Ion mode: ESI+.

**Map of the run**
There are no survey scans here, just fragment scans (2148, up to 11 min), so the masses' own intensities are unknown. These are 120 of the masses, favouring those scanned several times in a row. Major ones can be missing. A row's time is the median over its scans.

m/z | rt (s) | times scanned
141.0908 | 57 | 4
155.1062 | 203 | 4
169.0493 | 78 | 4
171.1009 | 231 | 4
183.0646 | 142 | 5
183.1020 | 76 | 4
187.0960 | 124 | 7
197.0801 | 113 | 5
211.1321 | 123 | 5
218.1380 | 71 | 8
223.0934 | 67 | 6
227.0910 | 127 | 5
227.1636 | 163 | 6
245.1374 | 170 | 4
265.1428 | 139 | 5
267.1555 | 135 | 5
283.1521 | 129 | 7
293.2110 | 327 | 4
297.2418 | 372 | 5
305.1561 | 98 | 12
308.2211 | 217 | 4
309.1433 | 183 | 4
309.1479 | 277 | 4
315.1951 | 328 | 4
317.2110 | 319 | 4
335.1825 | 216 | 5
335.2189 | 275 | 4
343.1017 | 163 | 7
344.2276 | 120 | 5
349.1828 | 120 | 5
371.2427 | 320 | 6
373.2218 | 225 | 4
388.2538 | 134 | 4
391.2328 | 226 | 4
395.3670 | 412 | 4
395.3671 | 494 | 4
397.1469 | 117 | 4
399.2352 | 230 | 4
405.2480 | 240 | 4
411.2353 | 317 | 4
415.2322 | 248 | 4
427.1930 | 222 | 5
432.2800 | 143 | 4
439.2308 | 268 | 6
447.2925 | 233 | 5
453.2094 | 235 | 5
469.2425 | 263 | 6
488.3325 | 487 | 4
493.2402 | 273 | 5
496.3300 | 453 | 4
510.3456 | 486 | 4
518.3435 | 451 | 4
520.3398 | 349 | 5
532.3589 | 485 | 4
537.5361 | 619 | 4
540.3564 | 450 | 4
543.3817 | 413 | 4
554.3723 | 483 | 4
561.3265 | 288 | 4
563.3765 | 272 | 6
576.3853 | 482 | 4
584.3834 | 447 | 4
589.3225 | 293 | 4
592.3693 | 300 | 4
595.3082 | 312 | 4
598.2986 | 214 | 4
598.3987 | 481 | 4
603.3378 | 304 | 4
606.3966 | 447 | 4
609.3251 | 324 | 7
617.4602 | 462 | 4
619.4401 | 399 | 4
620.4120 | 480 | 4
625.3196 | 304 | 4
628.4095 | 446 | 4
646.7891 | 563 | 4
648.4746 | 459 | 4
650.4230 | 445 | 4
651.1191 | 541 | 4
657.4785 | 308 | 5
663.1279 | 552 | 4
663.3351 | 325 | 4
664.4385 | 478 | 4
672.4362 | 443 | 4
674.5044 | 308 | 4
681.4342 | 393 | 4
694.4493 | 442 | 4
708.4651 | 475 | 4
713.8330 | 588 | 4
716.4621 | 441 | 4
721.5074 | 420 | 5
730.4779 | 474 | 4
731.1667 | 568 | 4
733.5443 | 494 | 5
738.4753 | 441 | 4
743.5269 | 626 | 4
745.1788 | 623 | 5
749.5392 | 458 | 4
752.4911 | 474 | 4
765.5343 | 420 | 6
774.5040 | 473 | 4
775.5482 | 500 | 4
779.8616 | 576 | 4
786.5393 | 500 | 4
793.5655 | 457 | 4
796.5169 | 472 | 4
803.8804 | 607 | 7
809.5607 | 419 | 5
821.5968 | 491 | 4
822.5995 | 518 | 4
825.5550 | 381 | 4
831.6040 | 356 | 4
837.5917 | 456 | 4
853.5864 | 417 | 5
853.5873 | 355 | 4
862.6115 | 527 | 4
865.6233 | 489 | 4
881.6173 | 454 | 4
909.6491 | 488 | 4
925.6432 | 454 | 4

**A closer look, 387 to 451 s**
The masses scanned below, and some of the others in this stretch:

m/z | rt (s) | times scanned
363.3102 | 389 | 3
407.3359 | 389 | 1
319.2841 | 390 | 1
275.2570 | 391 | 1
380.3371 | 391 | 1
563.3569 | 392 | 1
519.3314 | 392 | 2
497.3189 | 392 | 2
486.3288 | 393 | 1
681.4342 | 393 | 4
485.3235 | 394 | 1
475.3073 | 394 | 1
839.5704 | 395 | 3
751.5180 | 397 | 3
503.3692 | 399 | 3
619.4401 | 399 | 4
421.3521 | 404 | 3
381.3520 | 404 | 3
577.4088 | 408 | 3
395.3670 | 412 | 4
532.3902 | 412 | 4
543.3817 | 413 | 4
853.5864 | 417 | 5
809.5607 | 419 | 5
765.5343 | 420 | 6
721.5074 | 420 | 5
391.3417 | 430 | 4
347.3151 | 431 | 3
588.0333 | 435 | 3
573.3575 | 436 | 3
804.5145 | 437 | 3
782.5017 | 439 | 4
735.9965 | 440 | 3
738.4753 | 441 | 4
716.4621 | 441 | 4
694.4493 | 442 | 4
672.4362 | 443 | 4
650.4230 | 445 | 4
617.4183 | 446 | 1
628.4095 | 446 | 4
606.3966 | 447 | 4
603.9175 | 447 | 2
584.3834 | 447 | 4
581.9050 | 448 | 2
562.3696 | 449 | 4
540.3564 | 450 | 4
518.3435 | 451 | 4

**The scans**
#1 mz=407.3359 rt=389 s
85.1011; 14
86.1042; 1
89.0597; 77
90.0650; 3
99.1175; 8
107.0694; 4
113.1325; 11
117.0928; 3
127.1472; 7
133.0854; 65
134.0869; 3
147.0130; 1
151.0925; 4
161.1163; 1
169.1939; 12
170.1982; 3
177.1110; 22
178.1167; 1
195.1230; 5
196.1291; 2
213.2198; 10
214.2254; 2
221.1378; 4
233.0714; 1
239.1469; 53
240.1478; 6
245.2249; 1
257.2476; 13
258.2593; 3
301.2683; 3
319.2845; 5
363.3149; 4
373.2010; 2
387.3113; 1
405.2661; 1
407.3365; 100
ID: [M+H]+ of C22H46O6; a weak lead is Laureth-5, CCCCCCCCCCCCOCCOCCOCCOCCOCCO or something close to it. Likely class: Organooxygen compounds.
Annotated peaks: 407.3365: precursor | 319.2845: C18H39O4+ (loss of C4H8O2) | 257.2476: C16H33O2+ | 213.2198: C14H29O+ | 195.1230: C8H19O5+ | 169.1939: C12H25+ | 127.1472: C9H19+ | 113.1325: C8H17+ | 107.0694: C4H11O3+ | 99.1175: C7H15+ | 85.1011: C6H13+

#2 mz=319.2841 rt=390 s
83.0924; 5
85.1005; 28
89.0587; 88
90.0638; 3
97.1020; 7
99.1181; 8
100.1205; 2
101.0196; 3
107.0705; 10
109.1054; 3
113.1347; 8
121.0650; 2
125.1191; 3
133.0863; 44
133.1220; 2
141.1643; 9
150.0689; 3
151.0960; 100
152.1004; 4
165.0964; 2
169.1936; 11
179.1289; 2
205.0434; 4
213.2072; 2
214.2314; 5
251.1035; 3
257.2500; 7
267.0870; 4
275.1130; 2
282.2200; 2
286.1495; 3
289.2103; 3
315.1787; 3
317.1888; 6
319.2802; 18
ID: Ion C18H39O4+, likely [M+H]+ of C18H38O4; structure open. This scan alone may not settle the call.
Annotated peaks: 319.2802: precursor | 151.0960: C6H15O4+ | 141.1643: C10H21+ | 107.0705: C4H11O3+ | 85.1005: C6H13+

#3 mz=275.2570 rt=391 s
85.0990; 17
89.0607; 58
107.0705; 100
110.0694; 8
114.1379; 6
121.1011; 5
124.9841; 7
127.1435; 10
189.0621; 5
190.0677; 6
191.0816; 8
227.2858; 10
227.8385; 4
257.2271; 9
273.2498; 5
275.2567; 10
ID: Ion formula probably C16H35O3+. This scan alone may not settle the call.
Annotated peaks: 121.1011: C9H13+ | 107.0705: C4H11O3+
Possible structures for C16H34O3 [M+H]+ (probability): 2-(2-dodecoxyethoxy)ethanol, CCCCCCCCCCCCOCCOCCO, p=0.21 | not listed, p=0.79

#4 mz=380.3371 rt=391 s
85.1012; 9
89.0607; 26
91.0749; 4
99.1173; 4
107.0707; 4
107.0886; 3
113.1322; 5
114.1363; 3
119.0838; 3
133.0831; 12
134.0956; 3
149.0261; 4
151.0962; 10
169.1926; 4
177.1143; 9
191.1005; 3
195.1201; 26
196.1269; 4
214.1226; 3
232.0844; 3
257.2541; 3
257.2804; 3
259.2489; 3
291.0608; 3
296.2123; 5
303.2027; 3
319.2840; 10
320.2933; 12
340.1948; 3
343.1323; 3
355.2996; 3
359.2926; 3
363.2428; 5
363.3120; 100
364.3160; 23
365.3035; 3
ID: Ion formula probably C20H46NO5+. This ion alone may not settle the call.

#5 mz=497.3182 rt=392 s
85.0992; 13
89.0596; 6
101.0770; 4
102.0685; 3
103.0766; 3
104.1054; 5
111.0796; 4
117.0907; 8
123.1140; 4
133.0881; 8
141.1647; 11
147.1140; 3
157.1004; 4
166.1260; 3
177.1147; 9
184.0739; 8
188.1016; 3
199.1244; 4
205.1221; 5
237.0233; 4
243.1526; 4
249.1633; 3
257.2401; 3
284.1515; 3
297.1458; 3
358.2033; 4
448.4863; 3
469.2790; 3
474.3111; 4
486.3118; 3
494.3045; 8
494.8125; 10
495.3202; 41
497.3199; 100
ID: By mass alone: 157.1004 C12H13+, 117.0907 C6H13O2+, 89.0596 C4H9O2+. No formula scored well. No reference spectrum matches.

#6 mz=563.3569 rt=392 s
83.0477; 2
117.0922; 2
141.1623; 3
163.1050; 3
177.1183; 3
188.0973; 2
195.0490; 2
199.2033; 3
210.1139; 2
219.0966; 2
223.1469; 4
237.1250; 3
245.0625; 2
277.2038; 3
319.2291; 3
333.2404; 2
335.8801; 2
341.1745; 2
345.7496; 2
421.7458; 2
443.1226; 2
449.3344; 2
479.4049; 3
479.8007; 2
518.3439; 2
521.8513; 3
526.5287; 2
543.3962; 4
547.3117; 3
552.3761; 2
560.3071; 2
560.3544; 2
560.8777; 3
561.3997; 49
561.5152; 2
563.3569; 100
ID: Ion formula probably C30H52NaO8+. This ion alone may not settle the call.

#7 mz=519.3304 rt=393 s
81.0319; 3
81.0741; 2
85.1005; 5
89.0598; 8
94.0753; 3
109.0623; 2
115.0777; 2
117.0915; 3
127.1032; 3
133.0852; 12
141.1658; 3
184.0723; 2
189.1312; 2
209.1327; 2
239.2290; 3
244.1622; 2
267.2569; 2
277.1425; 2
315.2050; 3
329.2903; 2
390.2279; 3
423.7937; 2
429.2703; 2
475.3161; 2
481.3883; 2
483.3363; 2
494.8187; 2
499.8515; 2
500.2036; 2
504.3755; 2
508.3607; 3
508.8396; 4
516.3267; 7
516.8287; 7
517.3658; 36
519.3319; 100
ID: By mass alone: 89.0598 C4H9O2+, 85.1005 C6H13+. Often a marker: 89.0598 (polyethylene glycol unit); isomers are possible. No formula scored well. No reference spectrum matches.

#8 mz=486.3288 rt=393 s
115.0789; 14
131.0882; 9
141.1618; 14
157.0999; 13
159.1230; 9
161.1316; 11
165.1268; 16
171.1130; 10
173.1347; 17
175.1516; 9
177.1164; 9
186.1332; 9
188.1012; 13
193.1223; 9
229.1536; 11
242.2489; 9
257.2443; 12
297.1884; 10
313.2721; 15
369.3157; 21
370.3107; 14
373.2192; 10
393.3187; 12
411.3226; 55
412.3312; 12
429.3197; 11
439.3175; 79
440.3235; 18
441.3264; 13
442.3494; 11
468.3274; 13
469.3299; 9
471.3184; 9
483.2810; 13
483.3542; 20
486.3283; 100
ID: Ion formula probably C30H45O5+. The selected precursor is its M+1 isotope peak.

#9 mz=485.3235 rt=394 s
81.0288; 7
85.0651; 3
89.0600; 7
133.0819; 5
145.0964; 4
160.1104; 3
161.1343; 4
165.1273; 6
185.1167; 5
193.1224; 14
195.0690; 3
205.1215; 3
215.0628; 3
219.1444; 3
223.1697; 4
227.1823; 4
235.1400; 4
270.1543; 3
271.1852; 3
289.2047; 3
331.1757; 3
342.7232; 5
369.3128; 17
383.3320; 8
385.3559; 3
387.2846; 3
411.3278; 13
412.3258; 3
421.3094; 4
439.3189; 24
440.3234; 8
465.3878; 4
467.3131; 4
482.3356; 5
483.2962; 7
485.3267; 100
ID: The ion is C30H45O5+. This scan alone may not settle the call.

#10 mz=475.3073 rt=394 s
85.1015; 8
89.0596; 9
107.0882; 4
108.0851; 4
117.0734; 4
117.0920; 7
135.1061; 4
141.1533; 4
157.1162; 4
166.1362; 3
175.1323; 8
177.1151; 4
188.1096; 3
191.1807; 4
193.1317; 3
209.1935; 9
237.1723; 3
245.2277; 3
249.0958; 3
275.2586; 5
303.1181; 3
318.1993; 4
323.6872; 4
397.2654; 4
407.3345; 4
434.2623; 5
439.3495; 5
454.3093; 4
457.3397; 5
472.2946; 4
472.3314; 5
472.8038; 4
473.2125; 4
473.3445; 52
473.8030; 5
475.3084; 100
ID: By mass alone: 89.0596 C4H9O2+, 85.1015 C6H13+. Often a marker: 89.0596 (polyethylene glycol unit); isomers are possible. No formula scored well. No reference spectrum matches.

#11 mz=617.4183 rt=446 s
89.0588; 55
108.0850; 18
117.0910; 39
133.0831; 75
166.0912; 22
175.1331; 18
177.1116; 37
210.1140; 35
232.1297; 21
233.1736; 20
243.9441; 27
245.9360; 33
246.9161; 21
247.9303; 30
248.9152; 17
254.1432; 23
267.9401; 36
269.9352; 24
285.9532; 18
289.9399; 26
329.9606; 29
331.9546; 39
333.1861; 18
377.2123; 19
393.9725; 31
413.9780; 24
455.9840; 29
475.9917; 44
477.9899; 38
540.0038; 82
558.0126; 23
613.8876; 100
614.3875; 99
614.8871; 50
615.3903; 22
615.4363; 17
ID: By mass alone: 117.0910 C6H13O2+, 89.0588 C4H9O2+. Often a marker: 89.0588 (polyethylene glycol unit); isomers are possible. No formula scored well. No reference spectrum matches.

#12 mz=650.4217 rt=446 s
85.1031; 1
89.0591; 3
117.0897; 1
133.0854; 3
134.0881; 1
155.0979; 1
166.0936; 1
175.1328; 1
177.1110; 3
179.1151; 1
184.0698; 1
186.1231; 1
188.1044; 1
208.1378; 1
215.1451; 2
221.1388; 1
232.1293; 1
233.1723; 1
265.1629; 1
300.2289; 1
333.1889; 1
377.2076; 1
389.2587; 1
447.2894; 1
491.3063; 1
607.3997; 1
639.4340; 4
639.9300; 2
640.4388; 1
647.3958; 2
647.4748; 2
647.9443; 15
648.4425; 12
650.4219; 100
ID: By mass alone: 133.0854 C6H13O3+, 89.0591 C4H9O2+. Often a marker: 133.0854 (polyethylene glycol unit), 89.0591 (polyethylene glycol unit); isomers are possible. No formula scored well. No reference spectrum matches.

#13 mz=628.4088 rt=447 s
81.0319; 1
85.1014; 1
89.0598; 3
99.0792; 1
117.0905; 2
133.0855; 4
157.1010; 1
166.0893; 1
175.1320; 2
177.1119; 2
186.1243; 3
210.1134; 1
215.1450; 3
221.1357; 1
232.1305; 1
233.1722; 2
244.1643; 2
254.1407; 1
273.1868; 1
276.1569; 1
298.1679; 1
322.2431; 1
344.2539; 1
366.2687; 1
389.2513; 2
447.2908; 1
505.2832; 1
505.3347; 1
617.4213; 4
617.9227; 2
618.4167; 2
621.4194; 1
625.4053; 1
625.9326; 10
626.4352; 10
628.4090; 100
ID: Ion formula probably C30H62NO10S+. This scan alone may not settle the call.

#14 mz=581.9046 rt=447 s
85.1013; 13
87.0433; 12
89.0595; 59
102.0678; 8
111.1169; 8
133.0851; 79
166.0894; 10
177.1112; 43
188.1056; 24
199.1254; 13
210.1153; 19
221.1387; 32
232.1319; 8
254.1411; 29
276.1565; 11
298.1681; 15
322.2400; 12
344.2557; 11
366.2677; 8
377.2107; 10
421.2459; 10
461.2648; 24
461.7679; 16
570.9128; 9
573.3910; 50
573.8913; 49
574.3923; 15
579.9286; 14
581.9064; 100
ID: By mass alone: 111.1169 C8H15+, 89.0595 C4H9O2+, 87.0433 C4H7O2+, 85.1013 C6H13+. Often a marker: 89.0595 (polyethylene glycol unit); isomers are possible. No formula scored well. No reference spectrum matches.

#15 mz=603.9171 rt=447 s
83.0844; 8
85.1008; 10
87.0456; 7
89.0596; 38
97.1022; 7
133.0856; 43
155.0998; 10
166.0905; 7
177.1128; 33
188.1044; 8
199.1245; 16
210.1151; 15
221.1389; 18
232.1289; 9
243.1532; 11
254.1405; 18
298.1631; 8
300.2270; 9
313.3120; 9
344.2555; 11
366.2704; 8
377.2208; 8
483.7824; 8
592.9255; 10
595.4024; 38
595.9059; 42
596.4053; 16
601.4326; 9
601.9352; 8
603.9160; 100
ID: By mass alone: 133.0856 C6H13O3+, 89.0596 C4H9O2+, 85.1008 C6H13+. Often a marker: 133.0856 (polyethylene glycol unit), 89.0596 (polyethylene glycol unit); isomers are possible. No formula scored well. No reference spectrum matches.

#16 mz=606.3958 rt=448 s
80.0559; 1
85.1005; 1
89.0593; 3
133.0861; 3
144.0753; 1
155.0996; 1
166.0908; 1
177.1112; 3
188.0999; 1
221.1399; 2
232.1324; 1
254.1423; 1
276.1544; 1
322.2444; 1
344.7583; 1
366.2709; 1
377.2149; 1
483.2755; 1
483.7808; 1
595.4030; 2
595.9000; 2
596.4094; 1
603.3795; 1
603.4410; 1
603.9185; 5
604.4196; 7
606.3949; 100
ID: By mass alone: 133.0861 C6H13O3+, 89.0593 C4H9O2+, 85.1005 C6H13+. Often a marker: 133.0861 (polyethylene glycol unit), 89.0593 (polyethylene glycol unit); isomers are possible. No formula scored well. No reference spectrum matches.

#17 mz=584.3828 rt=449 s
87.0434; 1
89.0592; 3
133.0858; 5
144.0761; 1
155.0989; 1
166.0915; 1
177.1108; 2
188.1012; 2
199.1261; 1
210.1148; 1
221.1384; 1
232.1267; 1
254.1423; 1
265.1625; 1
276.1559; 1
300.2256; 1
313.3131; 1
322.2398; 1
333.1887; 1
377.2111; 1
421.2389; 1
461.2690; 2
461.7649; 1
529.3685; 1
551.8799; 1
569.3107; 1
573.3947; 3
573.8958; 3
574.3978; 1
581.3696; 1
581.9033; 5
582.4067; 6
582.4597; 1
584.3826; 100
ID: By mass alone: 144.0761 C5H10N3O2+, 133.0858 C6H13O3+, 89.0592 C4H9O2+, 87.0434 C4H7O2+. Often a marker: 133.0858 (polyethylene glycol unit), 89.0592 (polyethylene glycol unit); isomers are possible. No formula scored well. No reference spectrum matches.

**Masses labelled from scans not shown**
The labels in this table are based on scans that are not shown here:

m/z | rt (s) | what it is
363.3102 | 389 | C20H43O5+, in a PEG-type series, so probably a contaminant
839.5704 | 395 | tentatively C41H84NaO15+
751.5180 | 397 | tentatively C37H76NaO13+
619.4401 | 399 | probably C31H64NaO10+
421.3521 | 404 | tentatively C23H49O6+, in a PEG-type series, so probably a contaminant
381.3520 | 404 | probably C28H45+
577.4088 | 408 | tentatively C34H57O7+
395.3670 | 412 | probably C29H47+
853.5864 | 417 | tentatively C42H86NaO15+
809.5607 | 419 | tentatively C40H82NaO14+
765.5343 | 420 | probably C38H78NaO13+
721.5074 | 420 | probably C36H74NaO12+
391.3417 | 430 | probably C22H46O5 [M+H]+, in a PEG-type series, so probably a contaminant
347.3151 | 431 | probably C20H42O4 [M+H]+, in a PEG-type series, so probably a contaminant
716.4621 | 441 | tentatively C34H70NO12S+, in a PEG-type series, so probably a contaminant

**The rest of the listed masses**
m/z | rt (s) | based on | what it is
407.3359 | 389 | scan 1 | tentatively Laureth-5 or an isomer, C22H46O6 [M+H]+, usually a lab contaminant
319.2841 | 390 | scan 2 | probably C18H38O4 [M+H]+, in a PEG-type series, so probably a contaminant
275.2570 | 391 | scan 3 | tentatively C16H35O3+, in a PEG-type series, so probably a contaminant
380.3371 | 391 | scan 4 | tentatively C20H46NO5+
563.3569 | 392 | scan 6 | tentatively C30H52NaO8+
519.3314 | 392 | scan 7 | unknown
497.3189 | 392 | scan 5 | unknown
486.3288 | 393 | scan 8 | perhaps an isotope peak of C30H45O5+
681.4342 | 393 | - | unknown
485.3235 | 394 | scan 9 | probably C30H45O5+
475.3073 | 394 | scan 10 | unknown
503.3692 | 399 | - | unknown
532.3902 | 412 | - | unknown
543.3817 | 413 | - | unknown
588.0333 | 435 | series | likely a PEG-type polymer or detergent, in a series 44.026 Da apart in neutral mass
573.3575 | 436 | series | likely a PEG-type polymer or detergent, in a series 44.026 Da apart in neutral mass
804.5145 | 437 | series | likely a PEG-type polymer or detergent, in a series 44.026 Da apart in neutral mass
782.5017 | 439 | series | likely a PEG-type polymer or detergent, in a series 44.026 Da apart in neutral mass
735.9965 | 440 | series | likely a PEG-type polymer or detergent, in a series 44.026 Da apart in neutral mass
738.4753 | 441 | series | likely a PEG-type polymer or detergent, in a series 44.026 Da apart in neutral mass
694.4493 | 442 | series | likely a PEG-type polymer or detergent, in a series 44.026 Da apart in neutral mass
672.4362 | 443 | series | likely a PEG-type polymer or detergent, in a series 44.026 Da apart in neutral mass
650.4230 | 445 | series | likely a PEG-type polymer or detergent, in a series 44.026 Da apart in neutral mass
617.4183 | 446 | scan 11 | unknown
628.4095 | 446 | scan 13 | tentatively C30H62NO10S+, in a PEG-type series, so probably a contaminant
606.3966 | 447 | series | likely a PEG-type polymer or detergent, in a series 44.026 Da apart in neutral mass
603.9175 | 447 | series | likely a PEG-type polymer or detergent, in a series 44.026 Da apart in neutral mass
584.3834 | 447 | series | likely a PEG-type polymer or detergent, in a series 44.026 Da apart in neutral mass
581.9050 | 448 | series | likely a PEG-type polymer or detergent, in a series 44.026 Da apart in neutral mass
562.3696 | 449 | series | likely a PEG-type polymer or detergent, in a series 44.026 Da apart in neutral mass
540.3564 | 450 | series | likely a PEG-type polymer or detergent, in a series 44.026 Da apart in neutral mass
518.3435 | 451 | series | likely a PEG-type polymer or detergent, in a series 44.026 Da apart in neutral mass